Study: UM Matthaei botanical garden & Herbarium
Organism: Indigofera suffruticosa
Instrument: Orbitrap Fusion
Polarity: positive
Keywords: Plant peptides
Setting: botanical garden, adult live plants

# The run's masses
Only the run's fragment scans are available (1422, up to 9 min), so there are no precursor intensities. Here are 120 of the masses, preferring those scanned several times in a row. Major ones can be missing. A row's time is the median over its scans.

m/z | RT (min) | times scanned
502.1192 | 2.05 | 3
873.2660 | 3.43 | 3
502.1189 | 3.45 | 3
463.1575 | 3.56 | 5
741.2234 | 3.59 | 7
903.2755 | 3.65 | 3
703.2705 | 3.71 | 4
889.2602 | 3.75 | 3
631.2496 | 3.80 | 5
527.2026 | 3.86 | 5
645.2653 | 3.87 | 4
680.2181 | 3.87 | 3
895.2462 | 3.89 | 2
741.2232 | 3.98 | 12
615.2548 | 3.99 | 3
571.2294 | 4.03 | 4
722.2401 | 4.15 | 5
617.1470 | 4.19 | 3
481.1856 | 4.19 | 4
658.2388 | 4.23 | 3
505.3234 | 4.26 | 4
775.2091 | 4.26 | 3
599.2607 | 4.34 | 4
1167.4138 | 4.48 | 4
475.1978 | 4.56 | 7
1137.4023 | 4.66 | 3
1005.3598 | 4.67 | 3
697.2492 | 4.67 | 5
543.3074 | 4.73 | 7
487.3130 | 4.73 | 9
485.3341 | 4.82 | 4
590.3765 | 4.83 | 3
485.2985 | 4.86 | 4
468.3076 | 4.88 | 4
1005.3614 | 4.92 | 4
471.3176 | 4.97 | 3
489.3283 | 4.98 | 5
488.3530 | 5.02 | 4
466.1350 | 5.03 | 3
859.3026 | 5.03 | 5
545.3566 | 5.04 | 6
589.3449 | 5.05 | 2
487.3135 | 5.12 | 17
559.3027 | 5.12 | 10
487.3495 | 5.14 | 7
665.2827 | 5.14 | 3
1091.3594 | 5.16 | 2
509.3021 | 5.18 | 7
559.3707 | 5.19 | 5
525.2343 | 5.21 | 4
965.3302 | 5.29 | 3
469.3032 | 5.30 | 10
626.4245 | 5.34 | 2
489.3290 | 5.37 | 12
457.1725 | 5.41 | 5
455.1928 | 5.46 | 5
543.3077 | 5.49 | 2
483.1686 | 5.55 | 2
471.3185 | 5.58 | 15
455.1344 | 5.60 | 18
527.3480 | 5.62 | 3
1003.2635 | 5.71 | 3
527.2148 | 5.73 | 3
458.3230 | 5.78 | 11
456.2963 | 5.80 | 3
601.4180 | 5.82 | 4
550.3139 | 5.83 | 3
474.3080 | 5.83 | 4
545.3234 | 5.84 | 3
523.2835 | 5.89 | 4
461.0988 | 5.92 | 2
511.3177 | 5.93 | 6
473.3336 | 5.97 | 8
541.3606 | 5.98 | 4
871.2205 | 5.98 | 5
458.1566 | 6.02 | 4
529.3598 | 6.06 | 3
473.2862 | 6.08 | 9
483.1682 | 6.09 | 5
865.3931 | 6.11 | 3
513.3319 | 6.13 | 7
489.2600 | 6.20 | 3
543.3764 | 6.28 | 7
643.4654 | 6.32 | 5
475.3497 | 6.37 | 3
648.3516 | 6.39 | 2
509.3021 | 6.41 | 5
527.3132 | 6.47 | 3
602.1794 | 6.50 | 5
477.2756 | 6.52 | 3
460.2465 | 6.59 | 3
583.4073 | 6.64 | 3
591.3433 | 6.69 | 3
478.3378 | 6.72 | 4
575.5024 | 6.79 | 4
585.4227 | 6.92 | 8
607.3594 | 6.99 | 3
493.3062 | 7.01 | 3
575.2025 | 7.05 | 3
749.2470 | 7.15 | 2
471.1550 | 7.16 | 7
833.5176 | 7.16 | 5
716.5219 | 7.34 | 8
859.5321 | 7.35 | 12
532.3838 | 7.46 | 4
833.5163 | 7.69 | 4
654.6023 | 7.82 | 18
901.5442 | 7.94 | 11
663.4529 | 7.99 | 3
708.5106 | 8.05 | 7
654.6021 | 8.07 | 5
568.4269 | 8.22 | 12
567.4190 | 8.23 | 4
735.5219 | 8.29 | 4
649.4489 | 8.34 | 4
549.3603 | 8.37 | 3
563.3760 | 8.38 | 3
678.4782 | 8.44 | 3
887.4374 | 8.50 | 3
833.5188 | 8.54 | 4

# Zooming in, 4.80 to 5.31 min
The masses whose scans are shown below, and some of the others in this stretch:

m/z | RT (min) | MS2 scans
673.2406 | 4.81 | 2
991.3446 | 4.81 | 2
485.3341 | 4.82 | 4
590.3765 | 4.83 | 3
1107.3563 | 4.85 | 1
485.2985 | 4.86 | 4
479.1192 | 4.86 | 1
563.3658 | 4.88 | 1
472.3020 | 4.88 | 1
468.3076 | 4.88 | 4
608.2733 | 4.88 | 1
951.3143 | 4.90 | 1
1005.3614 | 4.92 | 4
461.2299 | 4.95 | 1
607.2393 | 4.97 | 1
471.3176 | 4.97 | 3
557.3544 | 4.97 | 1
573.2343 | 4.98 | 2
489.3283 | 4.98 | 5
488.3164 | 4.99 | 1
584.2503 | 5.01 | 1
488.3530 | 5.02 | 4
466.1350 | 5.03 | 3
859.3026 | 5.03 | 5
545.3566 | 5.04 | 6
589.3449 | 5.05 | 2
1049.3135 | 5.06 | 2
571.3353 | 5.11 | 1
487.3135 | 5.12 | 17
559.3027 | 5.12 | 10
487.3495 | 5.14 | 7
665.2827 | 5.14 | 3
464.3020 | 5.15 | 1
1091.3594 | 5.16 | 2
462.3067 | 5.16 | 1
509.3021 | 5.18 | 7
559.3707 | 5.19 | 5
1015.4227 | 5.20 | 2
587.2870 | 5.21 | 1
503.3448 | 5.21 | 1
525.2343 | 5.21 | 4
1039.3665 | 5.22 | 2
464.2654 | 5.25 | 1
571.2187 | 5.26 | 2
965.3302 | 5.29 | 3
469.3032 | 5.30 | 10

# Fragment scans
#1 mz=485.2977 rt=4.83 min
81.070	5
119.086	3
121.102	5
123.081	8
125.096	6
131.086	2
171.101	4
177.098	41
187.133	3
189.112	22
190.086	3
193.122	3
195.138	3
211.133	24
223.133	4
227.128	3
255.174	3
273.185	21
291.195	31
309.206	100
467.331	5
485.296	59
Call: Fragments with one fitting formula: 125.096 C8H13O+, 123.081 C8H11O+. Tentative formulas, best first: C23H41N4O7+, score 0.08.

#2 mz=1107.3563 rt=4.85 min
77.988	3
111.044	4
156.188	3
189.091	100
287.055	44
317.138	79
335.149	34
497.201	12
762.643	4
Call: Tentative composition C51H63O27+. Estimated probability 0.52.
Fragment ions:
111.044: C6H7O2+
189.091: C12H13O2+
287.055: C15H11O6+
317.138: C18H21O5+
335.149: C18H23O6+
497.201: C24H33O11+

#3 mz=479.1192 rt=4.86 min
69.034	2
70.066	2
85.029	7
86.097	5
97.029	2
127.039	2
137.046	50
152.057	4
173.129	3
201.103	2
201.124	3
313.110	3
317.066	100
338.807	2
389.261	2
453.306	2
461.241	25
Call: Composition C22H23O12+; not identified further. Estimated probability 1.00. Likely class: Flavonoids.
Fragment ions:
85.029: C4H5O2+
317.066: C16H13O7+

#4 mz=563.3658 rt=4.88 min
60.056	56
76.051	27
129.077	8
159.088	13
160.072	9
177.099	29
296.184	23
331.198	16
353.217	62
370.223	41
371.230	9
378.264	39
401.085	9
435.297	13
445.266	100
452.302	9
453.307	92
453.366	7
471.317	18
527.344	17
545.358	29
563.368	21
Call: Mass differences fit H2O to 545.358, 2 H2O to 527.344.

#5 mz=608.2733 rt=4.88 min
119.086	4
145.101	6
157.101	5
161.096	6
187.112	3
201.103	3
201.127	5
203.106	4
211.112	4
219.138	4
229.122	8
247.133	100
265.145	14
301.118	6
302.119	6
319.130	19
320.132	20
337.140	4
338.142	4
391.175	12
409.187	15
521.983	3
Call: Likely formula C30H38O12 ([M+NH4]+, ion C30H42NO12+). Estimated probability 0.92.
Fragment ions:
145.101: C11H13+
157.101: C12H13+
161.096: C11H13O+
201.127: C14H17O+
229.122: C15H17O2+
247.133: C15H19O3+
265.145: C15H21O4+
391.175: C21H27O7+
409.187: C21H29O8+

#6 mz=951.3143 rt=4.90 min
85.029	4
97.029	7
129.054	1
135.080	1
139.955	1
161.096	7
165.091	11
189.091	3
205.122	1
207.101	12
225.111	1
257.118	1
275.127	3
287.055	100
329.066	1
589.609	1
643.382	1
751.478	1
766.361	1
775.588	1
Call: Tentative composition C44H55O23+. Estimated probability 0.79.
Fragment ions:
97.029: C5H5O2+
161.096: C11H13O+
165.091: C10H13O2+
207.101: C12H15O3+
287.055: C15H11O6+

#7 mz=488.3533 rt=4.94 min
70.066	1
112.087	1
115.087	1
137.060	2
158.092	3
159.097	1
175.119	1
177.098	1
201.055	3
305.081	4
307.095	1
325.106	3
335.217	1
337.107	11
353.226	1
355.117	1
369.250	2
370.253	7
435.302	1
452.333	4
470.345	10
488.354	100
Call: Mass differences fit 2 H2O to 452.333. Fragments with one fitting formula: 158.092 C6H12N3O2+, 115.087 C5H11N2O+, 70.066 C4H8N+.

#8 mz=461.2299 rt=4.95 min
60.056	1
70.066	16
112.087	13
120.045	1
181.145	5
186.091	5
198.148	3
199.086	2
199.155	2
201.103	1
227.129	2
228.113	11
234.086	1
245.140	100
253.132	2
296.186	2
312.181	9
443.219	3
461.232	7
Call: Fragments with one fitting formula: 70.066 C4H8N+. Possible markers: 70.066 (proline immonium).

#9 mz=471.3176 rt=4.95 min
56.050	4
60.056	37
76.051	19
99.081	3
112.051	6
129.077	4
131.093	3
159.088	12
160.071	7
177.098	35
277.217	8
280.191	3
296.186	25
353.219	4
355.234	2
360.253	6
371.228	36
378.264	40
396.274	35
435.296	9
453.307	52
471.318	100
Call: Mass differences fit H2O to 453.307, 2 H2O to 435.296. Tentative formulas, best first: C23H43N4O6+, score 0.67. If right, neutral C23H42N4O6, [M+H]+. Under C23H43N4O6+: assigned ions: 453.307 C23H41N4O5+, 435.296 C23H39N4O4+, 396.274 C22H38NO5+, 378.264 C22H36NO4+, 371.228 C17H31N4O5+, 360.253 C22H34NO3+, 355.234 C17H31N4O4+, 353.219 C17H29N4O4+, 296.186 C16H26NO4+, 280.191 C16H26NO3+, 277.217 C18H29O2+, 177.098 C5H13N4O3+, 160.071 C5H10N3O3+, 159.088 C5H11N4O2+, 131.093 C4H11N4O+, 129.077 C4H9N4O+, 112.051 C4H6N3O+, 99.081 C6H11O+, 56.050 C3H6N+.

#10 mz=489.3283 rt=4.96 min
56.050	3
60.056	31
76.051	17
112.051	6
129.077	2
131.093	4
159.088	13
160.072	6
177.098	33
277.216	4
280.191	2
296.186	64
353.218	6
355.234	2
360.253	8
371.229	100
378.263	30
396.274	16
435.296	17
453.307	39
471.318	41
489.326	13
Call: Mass differences fit H2O to 471.318, 2 H2O to 453.307, 3 H2O to 435.296. Tentative formulas, best first: C23H45N4O7+, score 0.59. If right, neutral C23H44N4O7, [M+H]+. Under C23H45N4O7+: fragments: 471.318 C23H43N4O6+, 453.307 C23H41N4O5+, 435.296 C23H39N4O4+, 396.274 C22H38NO5+, 378.263 C22H36NO4+, 371.229 C17H31N4O5+, 360.253 C22H34NO3+, 296.186 C16H26NO4+, 277.216 C18H29O2+, 177.098 C5H13N4O3+, 160.072 C5H10N3O3+, 159.088 C5H11N4O2+, 131.093 C4H11N4O+, 112.051 C4H6N3O+.

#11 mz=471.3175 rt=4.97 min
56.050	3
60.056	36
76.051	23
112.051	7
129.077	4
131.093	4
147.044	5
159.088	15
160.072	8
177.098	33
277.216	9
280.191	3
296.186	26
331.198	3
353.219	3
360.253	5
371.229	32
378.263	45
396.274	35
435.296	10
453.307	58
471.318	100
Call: Mass differences fit H2O to 453.307, 2 H2O to 435.296. Tentative formulas, best first: C23H43N4O6+, score 0.68. If right, neutral C23H42N4O6, [M+H]+. Under C23H43N4O6+: assigned ions: 453.307 C23H41N4O5+, 435.296 C23H39N4O4+, 396.274 C22H38NO5+, 378.263 C22H36NO4+, 371.229 C17H31N4O5+, 360.253 C22H34NO3+, 353.219 C17H29N4O4+, 331.198 C14H27N4O5+, 296.186 C16H26NO4+, 280.191 C16H26NO3+, 277.216 C18H29O2+, 177.098 C5H13N4O3+, 160.072 C5H10N3O3+, 159.088 C5H11N4O2+, 147.044 C9H7O2+, 131.093 C4H11N4O+, 129.077 C4H9N4O+, 112.051 C4H6N3O+, 56.050 C3H6N+.

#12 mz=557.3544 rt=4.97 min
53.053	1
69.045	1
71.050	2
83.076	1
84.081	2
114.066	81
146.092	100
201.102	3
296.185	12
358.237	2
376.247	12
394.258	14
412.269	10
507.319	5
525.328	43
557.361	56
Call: Mass differences fit CH4O to 525.328. Fragments with one fitting formula: 146.092 C5H12N3O2+. Tentative formulas, best first: C27H49N4O8+, score 0.18.

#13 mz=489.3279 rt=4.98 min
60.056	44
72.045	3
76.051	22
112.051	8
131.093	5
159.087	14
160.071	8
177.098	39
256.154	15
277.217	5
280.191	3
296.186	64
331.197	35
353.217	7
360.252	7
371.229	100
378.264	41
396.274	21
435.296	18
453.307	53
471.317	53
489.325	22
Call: Mass differences fit H2O to 471.317, 2 H2O to 453.307, 3 H2O to 435.296. Tentative formulas, best first: C23H45N4O7+, score 0.53. If right, neutral C23H44N4O7, [M+H]+. Under C23H45N4O7+: assigned product ions: 471.317 C23H43N4O6+, 453.307 C23H41N4O5+, 435.296 C23H39N4O4+, 396.274 C22H38NO5+, 378.264 C22H36NO4+, 371.229 C17H31N4O5+, 331.197 C14H27N4O5+, 296.186 C16H26NO4+, 277.217 C18H29O2+, 256.154 C13H22NO4+, 177.098 C5H13N4O3+, 160.071 C5H10N3O3+, 159.087 C5H11N4O2+, 131.093 C4H11N4O+, 112.051 C4H6N3O+.

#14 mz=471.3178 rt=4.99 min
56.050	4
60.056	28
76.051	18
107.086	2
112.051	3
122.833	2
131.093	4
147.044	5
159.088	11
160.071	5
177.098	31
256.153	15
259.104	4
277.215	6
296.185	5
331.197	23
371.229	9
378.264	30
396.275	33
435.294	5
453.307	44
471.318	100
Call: Mass differences fit H2O to 453.307. Tentative formulas, best first: C23H43N4O6+, score 0.60. If right, neutral C23H42N4O6, [M+H]+. Under C23H43N4O6+: assigned ions: 453.307 C23H41N4O5+, 396.275 C22H38NO5+, 378.264 C22H36NO4+, 371.229 C17H31N4O5+, 331.197 C14H27N4O5+, 296.185 C16H26NO4+, 259.104 C9H15N4O5+, 177.098 C5H13N4O3+, 160.071 C5H10N3O3+, 159.088 C5H11N4O2+, 147.044 C9H7O2+, 131.093 C4H11N4O+, 112.051 C4H6N3O+, 107.086 C8H11+, 56.050 C3H6N+.

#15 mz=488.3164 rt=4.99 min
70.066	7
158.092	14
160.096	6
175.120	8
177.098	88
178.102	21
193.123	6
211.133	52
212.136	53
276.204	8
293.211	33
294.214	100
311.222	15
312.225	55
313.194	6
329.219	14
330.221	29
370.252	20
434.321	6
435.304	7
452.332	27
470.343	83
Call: Fragments with one fitting formula: 158.092 C6H12N3O2+, 70.066 C4H8N+.

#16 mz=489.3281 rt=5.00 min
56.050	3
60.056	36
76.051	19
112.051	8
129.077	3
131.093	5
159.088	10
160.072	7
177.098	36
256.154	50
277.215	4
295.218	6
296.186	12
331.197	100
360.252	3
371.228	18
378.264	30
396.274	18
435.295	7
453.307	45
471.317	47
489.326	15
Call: Mass differences fit H2O to 471.317, 2 H2O to 453.307. Tentative formulas, best first: C23H45N4O7+, score 0.53. If right, neutral C23H44N4O7, [M+H]+. Under C23H45N4O7+: peaks explained: 471.317 C23H43N4O6+, 453.307 C23H41N4O5+, 396.274 C22H38NO5+, 378.264 C22H36NO4+, 371.228 C17H31N4O5+, 331.197 C14H27N4O5+, 296.186 C16H26NO4+, 295.218 C20H27N2+, 256.154 C13H22NO4+, 177.098 C5H13N4O3+, 160.072 C5H10N3O3+, 159.088 C5H11N4O2+, 131.093 C4H11N4O+, 112.051 C4H6N3O+.

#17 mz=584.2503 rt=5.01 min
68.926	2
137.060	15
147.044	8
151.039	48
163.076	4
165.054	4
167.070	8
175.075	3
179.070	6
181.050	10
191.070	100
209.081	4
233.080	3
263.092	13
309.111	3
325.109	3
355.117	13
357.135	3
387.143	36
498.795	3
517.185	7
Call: Tentative formulas, best first: C31H38NO10+, score 0.38.

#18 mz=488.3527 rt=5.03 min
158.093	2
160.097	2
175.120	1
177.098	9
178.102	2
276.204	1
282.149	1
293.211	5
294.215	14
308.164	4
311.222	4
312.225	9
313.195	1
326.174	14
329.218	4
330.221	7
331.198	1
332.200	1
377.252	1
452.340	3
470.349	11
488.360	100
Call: Fragments with one fitting formula: 158.093 C6H12N3O2+.

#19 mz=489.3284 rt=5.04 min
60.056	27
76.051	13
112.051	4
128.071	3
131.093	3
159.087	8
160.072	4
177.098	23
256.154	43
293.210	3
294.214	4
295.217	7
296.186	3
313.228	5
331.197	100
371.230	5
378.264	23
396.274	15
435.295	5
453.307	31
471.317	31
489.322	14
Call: Mass differences fit H2O to 471.317, 2 H2O to 453.307. Tentative formulas, best first: C23H45N4O7+, score 0.52. If right, neutral C23H44N4O7, [M+H]+. Under C23H45N4O7+: fragment formulas: 471.317 C23H43N4O6+, 453.307 C23H41N4O5+, 396.274 C22H38NO5+, 378.264 C22H36NO4+, 331.197 C14H27N4O5+, 313.228 C20H29N2O+, 295.217 C20H27N2+, 256.154 C13H22NO4+, 177.098 C5H13N4O3+, 160.072 C5H10N3O3+, 159.087 C5H11N4O2+, 112.051 C4H6N3O+.

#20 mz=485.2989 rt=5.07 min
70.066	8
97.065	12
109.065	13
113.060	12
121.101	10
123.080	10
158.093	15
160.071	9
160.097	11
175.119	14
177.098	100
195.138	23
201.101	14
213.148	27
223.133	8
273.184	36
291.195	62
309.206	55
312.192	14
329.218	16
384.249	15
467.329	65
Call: Fragments with one fitting formula: 160.097 C7H14NO3+, 121.101 C9H13+, 113.060 C6H9O2+, 109.065 C7H9O+, 97.065 C6H9O+, 70.066 C4H8N+.

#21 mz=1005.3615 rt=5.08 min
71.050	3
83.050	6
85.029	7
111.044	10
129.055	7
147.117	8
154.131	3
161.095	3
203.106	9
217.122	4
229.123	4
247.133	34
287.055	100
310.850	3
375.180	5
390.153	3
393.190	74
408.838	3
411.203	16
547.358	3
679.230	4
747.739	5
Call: Fragments with one fitting formula: 147.117 C11H15+, 129.055 C6H9O3+, 111.044 C6H7O2+, 85.029 C4H5O2+, 83.050 C5H7O+.

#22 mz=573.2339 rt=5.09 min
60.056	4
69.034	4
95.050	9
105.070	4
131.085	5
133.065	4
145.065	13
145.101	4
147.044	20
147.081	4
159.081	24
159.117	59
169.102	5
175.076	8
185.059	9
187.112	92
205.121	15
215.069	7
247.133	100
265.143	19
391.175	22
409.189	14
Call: Tentative composition C30H37O11+. Estimated probability 0.63.
Fragment ions:
69.034: C4H5O+
95.050: C6H7O+
105.070: C8H9+
131.085: C10H11+
145.065: C10H9O+
147.044: C9H7O2+
147.081: C10H11O+
159.081: C11H11O+
159.117: C12H15+
169.102: C13H13+
175.076: C11H11O2+
185.059: C12H9O2+
187.112: C13H15O+
205.121: C13H17O2+
215.069: C13H11O3+
247.133: C15H19O3+
265.143: C15H21O4+
391.175: C21H27O7+

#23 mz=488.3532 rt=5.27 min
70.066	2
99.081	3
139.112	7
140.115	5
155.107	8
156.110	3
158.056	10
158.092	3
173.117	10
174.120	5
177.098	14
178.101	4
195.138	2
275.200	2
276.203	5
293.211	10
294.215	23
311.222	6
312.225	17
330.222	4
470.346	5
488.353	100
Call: Fragments with one fitting formula: 158.092 C6H12N3O2+, 155.107 C9H15O2+, 99.081 C6H11O+, 70.066 C4H8N+.

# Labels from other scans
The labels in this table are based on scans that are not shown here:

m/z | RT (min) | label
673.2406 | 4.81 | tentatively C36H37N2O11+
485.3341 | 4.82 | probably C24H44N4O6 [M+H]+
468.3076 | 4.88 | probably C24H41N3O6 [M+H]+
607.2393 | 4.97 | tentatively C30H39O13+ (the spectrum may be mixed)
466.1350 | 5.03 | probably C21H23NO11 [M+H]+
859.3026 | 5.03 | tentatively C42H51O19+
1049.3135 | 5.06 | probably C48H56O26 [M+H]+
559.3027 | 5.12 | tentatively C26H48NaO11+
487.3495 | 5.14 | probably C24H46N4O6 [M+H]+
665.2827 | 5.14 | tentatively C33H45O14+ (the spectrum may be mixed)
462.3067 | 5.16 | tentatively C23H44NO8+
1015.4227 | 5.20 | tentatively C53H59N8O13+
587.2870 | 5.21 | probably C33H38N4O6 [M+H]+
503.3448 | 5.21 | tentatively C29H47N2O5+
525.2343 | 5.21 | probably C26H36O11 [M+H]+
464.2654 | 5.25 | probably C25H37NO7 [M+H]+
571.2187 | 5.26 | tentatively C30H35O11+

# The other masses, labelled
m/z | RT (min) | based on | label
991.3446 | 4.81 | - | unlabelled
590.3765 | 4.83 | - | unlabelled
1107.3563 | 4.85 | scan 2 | tentatively C51H63O27+
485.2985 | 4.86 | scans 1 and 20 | unlabelled
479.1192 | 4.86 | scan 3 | C22H23O12+
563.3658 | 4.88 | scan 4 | unlabelled
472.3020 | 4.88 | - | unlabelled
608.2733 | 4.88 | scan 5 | probably C30H38O12 [M+NH4]+
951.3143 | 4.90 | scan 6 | tentatively C44H55O23+
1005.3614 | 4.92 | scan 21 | unlabelled
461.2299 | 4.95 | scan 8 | unlabelled
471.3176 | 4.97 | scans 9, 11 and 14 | unlabelled
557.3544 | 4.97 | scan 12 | unlabelled
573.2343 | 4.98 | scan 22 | tentatively C30H37O11+
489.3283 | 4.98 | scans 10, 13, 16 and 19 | unlabelled
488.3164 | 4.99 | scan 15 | unlabelled
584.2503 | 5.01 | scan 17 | unlabelled
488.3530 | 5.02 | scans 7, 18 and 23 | unlabelled
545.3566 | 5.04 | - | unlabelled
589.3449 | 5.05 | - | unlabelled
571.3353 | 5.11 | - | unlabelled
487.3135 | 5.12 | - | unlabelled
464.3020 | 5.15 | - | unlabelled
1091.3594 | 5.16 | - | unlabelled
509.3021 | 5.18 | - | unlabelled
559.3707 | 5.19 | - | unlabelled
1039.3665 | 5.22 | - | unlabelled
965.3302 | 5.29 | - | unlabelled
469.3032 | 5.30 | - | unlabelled